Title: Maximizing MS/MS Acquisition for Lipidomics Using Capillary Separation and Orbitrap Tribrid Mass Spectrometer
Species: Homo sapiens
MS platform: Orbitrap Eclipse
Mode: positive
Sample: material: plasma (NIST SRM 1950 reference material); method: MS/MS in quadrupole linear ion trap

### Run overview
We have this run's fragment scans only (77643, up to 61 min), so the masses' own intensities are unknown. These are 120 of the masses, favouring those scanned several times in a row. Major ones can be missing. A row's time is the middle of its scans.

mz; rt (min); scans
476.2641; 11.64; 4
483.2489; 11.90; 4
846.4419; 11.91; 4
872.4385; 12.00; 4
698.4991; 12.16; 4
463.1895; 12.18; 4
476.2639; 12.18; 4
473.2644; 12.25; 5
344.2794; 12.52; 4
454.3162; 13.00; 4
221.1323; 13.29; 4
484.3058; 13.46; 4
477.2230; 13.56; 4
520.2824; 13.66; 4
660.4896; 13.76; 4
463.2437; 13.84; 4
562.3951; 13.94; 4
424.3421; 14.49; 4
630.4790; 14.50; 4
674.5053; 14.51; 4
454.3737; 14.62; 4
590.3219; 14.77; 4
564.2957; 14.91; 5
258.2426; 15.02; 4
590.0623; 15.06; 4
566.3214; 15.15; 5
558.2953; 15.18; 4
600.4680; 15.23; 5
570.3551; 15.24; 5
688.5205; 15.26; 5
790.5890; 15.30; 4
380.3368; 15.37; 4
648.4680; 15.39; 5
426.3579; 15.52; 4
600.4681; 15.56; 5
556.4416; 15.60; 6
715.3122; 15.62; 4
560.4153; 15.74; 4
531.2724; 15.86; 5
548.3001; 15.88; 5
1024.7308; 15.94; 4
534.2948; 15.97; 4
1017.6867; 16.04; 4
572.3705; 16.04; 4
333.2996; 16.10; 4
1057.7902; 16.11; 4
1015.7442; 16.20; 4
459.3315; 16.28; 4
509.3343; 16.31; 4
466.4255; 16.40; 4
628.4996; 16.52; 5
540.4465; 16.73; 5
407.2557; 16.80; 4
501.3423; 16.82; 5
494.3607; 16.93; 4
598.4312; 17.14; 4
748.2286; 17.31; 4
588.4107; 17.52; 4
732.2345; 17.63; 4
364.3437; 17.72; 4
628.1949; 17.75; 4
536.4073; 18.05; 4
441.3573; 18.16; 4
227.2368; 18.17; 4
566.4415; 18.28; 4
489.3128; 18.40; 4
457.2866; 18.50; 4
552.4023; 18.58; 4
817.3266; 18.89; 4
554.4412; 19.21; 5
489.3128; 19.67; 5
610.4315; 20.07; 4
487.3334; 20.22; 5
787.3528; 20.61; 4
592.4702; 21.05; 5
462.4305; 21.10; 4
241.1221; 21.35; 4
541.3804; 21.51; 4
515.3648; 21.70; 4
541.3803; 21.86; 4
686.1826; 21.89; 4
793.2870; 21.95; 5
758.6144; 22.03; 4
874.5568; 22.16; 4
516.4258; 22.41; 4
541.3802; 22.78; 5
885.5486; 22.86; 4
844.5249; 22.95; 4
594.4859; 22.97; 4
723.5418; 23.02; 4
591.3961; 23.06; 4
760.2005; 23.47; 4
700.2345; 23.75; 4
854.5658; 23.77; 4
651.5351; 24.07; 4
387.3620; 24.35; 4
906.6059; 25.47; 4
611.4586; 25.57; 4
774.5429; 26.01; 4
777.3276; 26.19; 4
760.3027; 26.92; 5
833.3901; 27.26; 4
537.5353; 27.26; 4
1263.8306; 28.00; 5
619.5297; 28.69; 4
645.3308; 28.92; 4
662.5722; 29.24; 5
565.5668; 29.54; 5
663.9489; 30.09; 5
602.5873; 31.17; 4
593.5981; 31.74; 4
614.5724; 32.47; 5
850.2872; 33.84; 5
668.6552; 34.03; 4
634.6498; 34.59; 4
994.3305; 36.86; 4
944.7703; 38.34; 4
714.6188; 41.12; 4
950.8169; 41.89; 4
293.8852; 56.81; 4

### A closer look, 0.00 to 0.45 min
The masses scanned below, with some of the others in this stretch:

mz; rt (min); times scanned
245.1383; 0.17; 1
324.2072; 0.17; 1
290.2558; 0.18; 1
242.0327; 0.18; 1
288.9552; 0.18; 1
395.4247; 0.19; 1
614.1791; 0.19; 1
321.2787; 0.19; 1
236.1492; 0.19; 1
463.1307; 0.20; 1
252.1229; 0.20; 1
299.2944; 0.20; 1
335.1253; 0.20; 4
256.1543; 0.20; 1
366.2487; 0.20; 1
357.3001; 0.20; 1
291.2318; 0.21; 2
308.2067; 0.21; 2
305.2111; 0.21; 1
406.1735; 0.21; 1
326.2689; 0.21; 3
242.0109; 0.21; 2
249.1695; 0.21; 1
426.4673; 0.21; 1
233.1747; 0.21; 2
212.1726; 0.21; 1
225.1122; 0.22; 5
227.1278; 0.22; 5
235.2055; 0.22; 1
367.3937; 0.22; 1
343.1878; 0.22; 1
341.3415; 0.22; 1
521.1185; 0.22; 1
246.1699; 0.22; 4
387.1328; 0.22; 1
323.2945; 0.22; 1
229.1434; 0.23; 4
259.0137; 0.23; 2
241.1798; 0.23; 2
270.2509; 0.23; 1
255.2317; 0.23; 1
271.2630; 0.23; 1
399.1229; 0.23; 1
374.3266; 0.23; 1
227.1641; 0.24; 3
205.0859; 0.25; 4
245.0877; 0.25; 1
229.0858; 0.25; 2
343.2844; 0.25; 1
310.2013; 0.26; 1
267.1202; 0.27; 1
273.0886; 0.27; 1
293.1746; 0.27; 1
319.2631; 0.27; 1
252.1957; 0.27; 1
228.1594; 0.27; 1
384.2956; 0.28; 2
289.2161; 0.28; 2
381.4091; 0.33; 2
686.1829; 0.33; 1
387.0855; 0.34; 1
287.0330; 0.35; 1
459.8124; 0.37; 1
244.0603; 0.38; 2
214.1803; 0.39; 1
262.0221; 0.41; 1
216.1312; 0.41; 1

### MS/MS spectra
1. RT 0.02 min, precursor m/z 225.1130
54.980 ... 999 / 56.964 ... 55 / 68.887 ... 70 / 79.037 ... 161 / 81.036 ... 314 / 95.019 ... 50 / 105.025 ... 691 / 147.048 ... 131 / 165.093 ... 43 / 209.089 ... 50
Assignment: Best ion formula, uncertain: C12H17O4+. A better scan would help confirm this. Some main peaks are unassigned, so the spectrum may be mixed.

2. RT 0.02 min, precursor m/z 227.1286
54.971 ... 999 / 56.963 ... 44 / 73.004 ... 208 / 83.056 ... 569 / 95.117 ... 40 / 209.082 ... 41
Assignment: Best ion formula, uncertain: C12H19O4+. A better scan would help confirm this. Some main peaks are unassigned, so the spectrum may be mixed.

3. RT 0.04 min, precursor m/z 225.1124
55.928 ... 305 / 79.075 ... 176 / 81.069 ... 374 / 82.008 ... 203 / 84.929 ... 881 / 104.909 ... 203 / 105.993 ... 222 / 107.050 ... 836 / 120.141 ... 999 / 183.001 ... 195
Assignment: Ion formula C12H17O4+; adduct and structure open. A better scan would help confirm this. Some main peaks are unassigned, so the spectrum may be mixed.

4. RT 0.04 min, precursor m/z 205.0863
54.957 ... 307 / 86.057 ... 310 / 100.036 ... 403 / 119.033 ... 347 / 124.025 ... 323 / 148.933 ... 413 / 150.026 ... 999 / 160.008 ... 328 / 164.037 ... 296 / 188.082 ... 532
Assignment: No confident match or formula.

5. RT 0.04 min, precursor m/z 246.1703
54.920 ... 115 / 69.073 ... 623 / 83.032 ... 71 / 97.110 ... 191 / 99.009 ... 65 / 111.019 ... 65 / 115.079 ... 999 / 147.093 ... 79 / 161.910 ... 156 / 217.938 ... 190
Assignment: Best ion formula, uncertain: C12H24NO4+. Some main peaks are unassigned, so the spectrum may be mixed.

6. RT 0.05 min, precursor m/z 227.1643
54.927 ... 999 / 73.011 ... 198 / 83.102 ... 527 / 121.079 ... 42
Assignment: Ion formula C13H23O3+; adduct and structure open. A better scan would help confirm this. Some main peaks are unassigned, so the spectrum may be mixed.

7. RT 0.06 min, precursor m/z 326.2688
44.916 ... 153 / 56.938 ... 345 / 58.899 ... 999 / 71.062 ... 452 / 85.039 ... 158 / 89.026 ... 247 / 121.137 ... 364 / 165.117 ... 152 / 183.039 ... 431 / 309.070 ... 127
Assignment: Best ion formula, uncertain: C19H36NO3+. Some main peaks are unassigned, so the spectrum may be mixed.

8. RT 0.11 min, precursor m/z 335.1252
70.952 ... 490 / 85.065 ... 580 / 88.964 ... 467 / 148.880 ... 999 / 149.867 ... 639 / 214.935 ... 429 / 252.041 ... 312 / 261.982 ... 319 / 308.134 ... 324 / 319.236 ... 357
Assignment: Best ion formula, uncertain: C19H20NaO4+. This ion alone may not settle the call. Some main peaks are unassigned, so the spectrum may be mixed.

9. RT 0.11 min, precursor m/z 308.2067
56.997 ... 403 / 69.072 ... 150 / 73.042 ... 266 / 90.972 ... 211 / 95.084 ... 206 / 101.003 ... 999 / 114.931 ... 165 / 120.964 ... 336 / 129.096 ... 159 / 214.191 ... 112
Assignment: No annotation.

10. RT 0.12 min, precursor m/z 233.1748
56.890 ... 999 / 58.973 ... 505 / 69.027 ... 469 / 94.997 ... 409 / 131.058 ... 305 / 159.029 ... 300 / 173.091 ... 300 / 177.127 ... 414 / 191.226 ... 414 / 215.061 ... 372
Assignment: Not annotated.

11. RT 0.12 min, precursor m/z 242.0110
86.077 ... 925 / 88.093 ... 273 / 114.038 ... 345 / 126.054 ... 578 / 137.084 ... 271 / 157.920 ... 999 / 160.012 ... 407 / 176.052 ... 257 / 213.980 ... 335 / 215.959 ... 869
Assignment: Losses from the precursor: C2H4 to 213.980.

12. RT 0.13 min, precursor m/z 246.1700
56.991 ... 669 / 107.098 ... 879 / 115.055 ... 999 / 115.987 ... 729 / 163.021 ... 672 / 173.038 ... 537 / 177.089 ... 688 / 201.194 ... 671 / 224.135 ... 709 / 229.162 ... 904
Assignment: Best ion formula, uncertain: C12H24NO4+. Some main peaks are unassigned, so the spectrum may be mixed.

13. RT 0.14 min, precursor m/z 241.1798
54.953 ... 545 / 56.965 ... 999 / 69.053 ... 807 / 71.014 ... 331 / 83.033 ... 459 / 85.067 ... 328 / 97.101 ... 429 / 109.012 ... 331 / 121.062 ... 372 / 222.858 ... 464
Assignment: Unassigned.

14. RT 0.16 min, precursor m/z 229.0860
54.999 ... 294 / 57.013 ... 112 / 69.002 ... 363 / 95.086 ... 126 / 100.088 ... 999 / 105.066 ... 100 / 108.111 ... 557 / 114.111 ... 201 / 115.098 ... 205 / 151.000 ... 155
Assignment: Best ion formula, uncertain: C14H13O3+.

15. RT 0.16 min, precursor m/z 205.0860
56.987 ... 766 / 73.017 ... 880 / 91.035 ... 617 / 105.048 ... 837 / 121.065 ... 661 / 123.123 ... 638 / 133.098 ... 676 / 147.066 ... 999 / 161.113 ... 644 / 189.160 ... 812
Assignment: No annotation.

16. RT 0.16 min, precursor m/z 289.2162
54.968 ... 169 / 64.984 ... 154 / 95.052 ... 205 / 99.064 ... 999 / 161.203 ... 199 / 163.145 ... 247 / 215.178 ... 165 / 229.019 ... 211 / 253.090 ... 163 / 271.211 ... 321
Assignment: Best ion formula, uncertain: C19H29O2+. Some main peaks are unassigned, so the spectrum may be mixed.

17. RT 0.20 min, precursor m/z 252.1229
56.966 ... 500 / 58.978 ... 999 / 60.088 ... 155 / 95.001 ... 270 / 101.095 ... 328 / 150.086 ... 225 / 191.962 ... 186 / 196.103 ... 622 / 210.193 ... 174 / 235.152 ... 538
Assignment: Best ion formula, uncertain: C13H18NO4+.

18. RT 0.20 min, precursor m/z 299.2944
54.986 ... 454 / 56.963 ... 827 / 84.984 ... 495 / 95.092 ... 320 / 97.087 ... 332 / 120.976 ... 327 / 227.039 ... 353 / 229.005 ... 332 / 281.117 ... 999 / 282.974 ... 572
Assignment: Best ion formula, uncertain: C19H39O2+.

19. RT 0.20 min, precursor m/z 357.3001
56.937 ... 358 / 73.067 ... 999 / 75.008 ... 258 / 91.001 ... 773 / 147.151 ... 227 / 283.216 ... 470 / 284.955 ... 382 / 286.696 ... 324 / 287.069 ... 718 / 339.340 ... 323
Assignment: Best ion formula, uncertain: C21H41O4+. This ion alone may not settle the call. Some main peaks are unassigned, so the spectrum may be mixed.

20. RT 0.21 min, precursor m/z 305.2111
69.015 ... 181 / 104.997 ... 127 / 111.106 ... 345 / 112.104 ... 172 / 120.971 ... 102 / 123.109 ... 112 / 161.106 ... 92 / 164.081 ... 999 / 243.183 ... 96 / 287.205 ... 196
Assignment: Best ion formula, uncertain: C19H29O3+. Some main peaks are unassigned, so the spectrum may be mixed.

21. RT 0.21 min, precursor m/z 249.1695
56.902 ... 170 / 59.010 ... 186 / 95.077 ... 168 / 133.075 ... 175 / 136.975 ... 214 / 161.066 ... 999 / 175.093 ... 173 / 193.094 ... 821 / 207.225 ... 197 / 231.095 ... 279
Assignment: Not annotated.

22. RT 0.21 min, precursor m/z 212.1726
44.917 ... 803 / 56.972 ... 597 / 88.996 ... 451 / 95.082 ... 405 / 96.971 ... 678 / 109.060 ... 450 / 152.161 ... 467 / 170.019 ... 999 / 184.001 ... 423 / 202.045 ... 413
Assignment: No confident match or formula.

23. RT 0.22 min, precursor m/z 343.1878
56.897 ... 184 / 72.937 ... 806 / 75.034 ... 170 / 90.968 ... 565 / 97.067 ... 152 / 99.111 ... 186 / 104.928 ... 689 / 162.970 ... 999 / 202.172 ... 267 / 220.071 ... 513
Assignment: Best ion formula, uncertain: C19H28NaO4+. This ion alone may not settle the call. Some main peaks are unassigned, so the spectrum may be mixed.

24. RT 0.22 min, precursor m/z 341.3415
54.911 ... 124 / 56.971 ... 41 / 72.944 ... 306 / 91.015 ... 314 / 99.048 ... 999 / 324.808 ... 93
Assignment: Best ion formula, uncertain: C22H45O2+. Some main peaks are unassigned, so the spectrum may be mixed.

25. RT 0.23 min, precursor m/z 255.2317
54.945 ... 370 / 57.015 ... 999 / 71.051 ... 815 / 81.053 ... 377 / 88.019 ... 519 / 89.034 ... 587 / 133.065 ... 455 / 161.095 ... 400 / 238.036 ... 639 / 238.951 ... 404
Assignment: Best ion formula, uncertain: C16H31O2+. This ion alone may not settle the call. Some main peaks are unassigned, so the spectrum may be mixed.

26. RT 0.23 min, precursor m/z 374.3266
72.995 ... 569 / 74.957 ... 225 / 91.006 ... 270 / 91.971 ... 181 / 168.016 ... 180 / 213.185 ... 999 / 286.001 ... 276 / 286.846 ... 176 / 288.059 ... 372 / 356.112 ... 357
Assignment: Ion formula C21H44NO4+; adduct and structure open. Some main peaks are unassigned, so the spectrum may be mixed.

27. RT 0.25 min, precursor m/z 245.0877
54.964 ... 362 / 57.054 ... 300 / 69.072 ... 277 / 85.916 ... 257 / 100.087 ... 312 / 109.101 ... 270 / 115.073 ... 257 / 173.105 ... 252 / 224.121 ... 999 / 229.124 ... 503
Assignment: Unknown.

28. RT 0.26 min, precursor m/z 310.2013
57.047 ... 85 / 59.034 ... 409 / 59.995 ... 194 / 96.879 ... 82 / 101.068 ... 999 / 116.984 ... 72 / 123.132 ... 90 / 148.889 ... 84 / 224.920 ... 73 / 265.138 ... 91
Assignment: Best ion formula, uncertain: C17H28NO4+.

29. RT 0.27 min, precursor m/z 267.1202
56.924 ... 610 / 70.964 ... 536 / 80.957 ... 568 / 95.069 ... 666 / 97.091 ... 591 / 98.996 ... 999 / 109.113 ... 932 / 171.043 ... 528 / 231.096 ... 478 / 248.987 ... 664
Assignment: Unknown.

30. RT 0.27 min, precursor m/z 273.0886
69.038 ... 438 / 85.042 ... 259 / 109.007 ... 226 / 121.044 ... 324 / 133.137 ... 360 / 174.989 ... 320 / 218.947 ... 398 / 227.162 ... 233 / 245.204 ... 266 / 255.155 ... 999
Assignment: No confident match or formula.

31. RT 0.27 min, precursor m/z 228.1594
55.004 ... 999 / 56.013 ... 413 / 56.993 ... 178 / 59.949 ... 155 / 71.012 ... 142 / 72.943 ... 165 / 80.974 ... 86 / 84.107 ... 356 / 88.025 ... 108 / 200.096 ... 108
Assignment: Best ion formula, uncertain: C12H22NO3+.

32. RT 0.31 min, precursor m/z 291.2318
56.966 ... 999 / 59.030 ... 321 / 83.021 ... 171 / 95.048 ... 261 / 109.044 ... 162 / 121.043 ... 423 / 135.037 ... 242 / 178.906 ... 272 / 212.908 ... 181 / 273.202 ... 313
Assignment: Best ion formula, uncertain: C19H31O2+. Some main peaks are unassigned, so the spectrum may be mixed.

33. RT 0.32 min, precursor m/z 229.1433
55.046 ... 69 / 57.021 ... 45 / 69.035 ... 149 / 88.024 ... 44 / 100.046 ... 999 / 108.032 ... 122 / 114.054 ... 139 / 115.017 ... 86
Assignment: Best ion formula, uncertain: C12H21O4+. This ion alone may not settle the call. Some main peaks are unassigned, so the spectrum may be mixed.

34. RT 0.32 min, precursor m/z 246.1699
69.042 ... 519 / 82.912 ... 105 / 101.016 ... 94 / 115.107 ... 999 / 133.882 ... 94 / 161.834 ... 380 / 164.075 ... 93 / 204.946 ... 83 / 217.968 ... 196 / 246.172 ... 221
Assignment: Best ion formula, uncertain: C12H24NO4+. A better scan would help confirm this. Some main peaks are unassigned, so the spectrum may be mixed.

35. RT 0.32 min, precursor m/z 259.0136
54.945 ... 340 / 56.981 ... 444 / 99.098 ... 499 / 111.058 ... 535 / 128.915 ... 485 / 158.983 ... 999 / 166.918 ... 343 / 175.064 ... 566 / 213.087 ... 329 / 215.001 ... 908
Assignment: Unassigned.

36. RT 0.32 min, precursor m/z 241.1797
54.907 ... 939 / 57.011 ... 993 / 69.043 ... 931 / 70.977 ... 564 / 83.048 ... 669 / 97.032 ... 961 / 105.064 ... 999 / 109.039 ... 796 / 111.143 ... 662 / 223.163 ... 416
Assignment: No confident match or formula.

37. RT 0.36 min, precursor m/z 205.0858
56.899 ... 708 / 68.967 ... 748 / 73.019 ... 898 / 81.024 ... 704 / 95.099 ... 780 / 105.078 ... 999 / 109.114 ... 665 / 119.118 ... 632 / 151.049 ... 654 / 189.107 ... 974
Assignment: No confident match or formula.

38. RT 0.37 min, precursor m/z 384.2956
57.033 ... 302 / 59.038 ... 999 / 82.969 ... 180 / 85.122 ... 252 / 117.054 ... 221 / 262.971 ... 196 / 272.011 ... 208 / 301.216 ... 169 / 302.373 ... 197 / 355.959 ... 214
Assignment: No annotation.

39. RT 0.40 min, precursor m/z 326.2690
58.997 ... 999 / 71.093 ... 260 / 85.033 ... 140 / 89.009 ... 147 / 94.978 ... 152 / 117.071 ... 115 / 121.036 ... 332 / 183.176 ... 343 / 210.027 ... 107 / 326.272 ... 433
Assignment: Best ion formula, uncertain: C19H36NO3+. Some main peaks are unassigned, so the spectrum may be mixed.

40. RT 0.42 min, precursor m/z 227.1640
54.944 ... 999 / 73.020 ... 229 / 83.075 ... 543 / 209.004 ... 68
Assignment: Ion formula C13H23O3+; adduct and structure open. A better scan would help confirm this. Some main peaks are unassigned, so the spectrum may be mixed.

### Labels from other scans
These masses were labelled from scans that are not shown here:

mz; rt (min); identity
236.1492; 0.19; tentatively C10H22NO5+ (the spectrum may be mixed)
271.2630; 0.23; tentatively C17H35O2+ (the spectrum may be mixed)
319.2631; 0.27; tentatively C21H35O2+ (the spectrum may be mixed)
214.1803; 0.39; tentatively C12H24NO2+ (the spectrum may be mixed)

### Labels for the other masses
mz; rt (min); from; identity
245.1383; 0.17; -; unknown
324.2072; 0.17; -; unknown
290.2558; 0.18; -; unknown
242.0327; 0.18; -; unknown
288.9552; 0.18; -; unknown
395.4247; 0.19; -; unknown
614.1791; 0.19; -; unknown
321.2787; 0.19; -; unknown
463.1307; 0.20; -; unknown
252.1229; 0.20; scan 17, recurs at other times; tentatively C13H18NO4+ (perhaps background, or a peak's tail)
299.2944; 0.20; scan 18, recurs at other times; tentatively C19H39O2+ (perhaps background, or a peak's tail)
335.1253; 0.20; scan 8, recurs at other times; tentatively C19H20NaO4+ (the spectrum may be mixed) (perhaps background, or a peak's tail)
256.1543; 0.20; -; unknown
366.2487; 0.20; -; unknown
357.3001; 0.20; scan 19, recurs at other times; tentatively C21H41O4+ (the spectrum may be mixed) (perhaps background, or a peak's tail)
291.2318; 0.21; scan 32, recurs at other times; tentatively C19H31O2+ (the spectrum may be mixed) (perhaps background, or a peak's tail)
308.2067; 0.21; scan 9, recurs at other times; unknown (perhaps background, or a peak's tail)
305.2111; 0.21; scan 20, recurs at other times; tentatively C19H29O3+ (the spectrum may be mixed) (perhaps background, or a peak's tail)
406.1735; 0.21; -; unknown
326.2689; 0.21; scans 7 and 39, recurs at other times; tentatively C19H36NO3+ (the spectrum may be mixed) (perhaps background, or a peak's tail)
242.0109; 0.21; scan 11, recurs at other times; unknown (perhaps background, or a peak's tail)
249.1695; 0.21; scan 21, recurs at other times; unknown (perhaps background, or a peak's tail)
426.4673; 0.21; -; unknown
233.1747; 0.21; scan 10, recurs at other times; unknown (perhaps background, or a peak's tail)
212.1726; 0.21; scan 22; unknown
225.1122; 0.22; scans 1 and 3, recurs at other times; tentatively C12H17O4+ (the spectrum may be mixed) (perhaps background, or a peak's tail)
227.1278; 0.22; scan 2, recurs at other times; tentatively C12H19O4+ (the spectrum may be mixed) (perhaps background, or a peak's tail)
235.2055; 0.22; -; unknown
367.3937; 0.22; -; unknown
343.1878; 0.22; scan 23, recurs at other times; tentatively C19H28NaO4+ (the spectrum may be mixed) (perhaps background, or a peak's tail)
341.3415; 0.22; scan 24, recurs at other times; tentatively C22H45O2+ (the spectrum may be mixed) (perhaps background, or a peak's tail)
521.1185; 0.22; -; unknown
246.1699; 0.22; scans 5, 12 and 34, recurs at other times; tentatively C12H24NO4+ (the spectrum may be mixed) (perhaps background, or a peak's tail)
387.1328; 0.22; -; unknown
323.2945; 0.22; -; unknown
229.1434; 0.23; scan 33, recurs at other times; tentatively C12H21O4+ (the spectrum may be mixed) (perhaps background, or a peak's tail)
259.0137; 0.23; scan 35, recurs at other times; unknown (perhaps background, or a peak's tail)
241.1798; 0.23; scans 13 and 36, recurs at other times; unknown (perhaps background, or a peak's tail)
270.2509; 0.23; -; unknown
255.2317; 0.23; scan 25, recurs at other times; tentatively C16H31O2+ (the spectrum may be mixed) (perhaps background, or a peak's tail)
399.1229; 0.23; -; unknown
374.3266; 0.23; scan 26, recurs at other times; probably C21H44NO4+ (the spectrum may be mixed) (perhaps background, or a peak's tail)
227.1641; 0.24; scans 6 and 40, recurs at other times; probably C13H23O3+ (the spectrum may be mixed) (perhaps background, or a peak's tail)
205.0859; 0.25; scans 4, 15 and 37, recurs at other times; unknown (perhaps background, or a peak's tail)
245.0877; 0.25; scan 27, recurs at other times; unknown (perhaps background, or a peak's tail)
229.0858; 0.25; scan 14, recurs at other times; tentatively C14H13O3+ (perhaps background, or a peak's tail)
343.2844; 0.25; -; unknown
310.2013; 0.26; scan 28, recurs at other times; tentatively C17H28NO4+ (perhaps background, or a peak's tail)
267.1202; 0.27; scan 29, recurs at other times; unknown (perhaps background, or a peak's tail)
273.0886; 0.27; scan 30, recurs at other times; unknown (perhaps background, or a peak's tail)
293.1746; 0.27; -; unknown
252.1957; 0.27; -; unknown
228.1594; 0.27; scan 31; tentatively C12H22NO3+
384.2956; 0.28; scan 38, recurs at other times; unknown (perhaps background, or a peak's tail)
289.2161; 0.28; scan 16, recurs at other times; tentatively C19H29O2+ (the spectrum may be mixed) (perhaps background, or a peak's tail)
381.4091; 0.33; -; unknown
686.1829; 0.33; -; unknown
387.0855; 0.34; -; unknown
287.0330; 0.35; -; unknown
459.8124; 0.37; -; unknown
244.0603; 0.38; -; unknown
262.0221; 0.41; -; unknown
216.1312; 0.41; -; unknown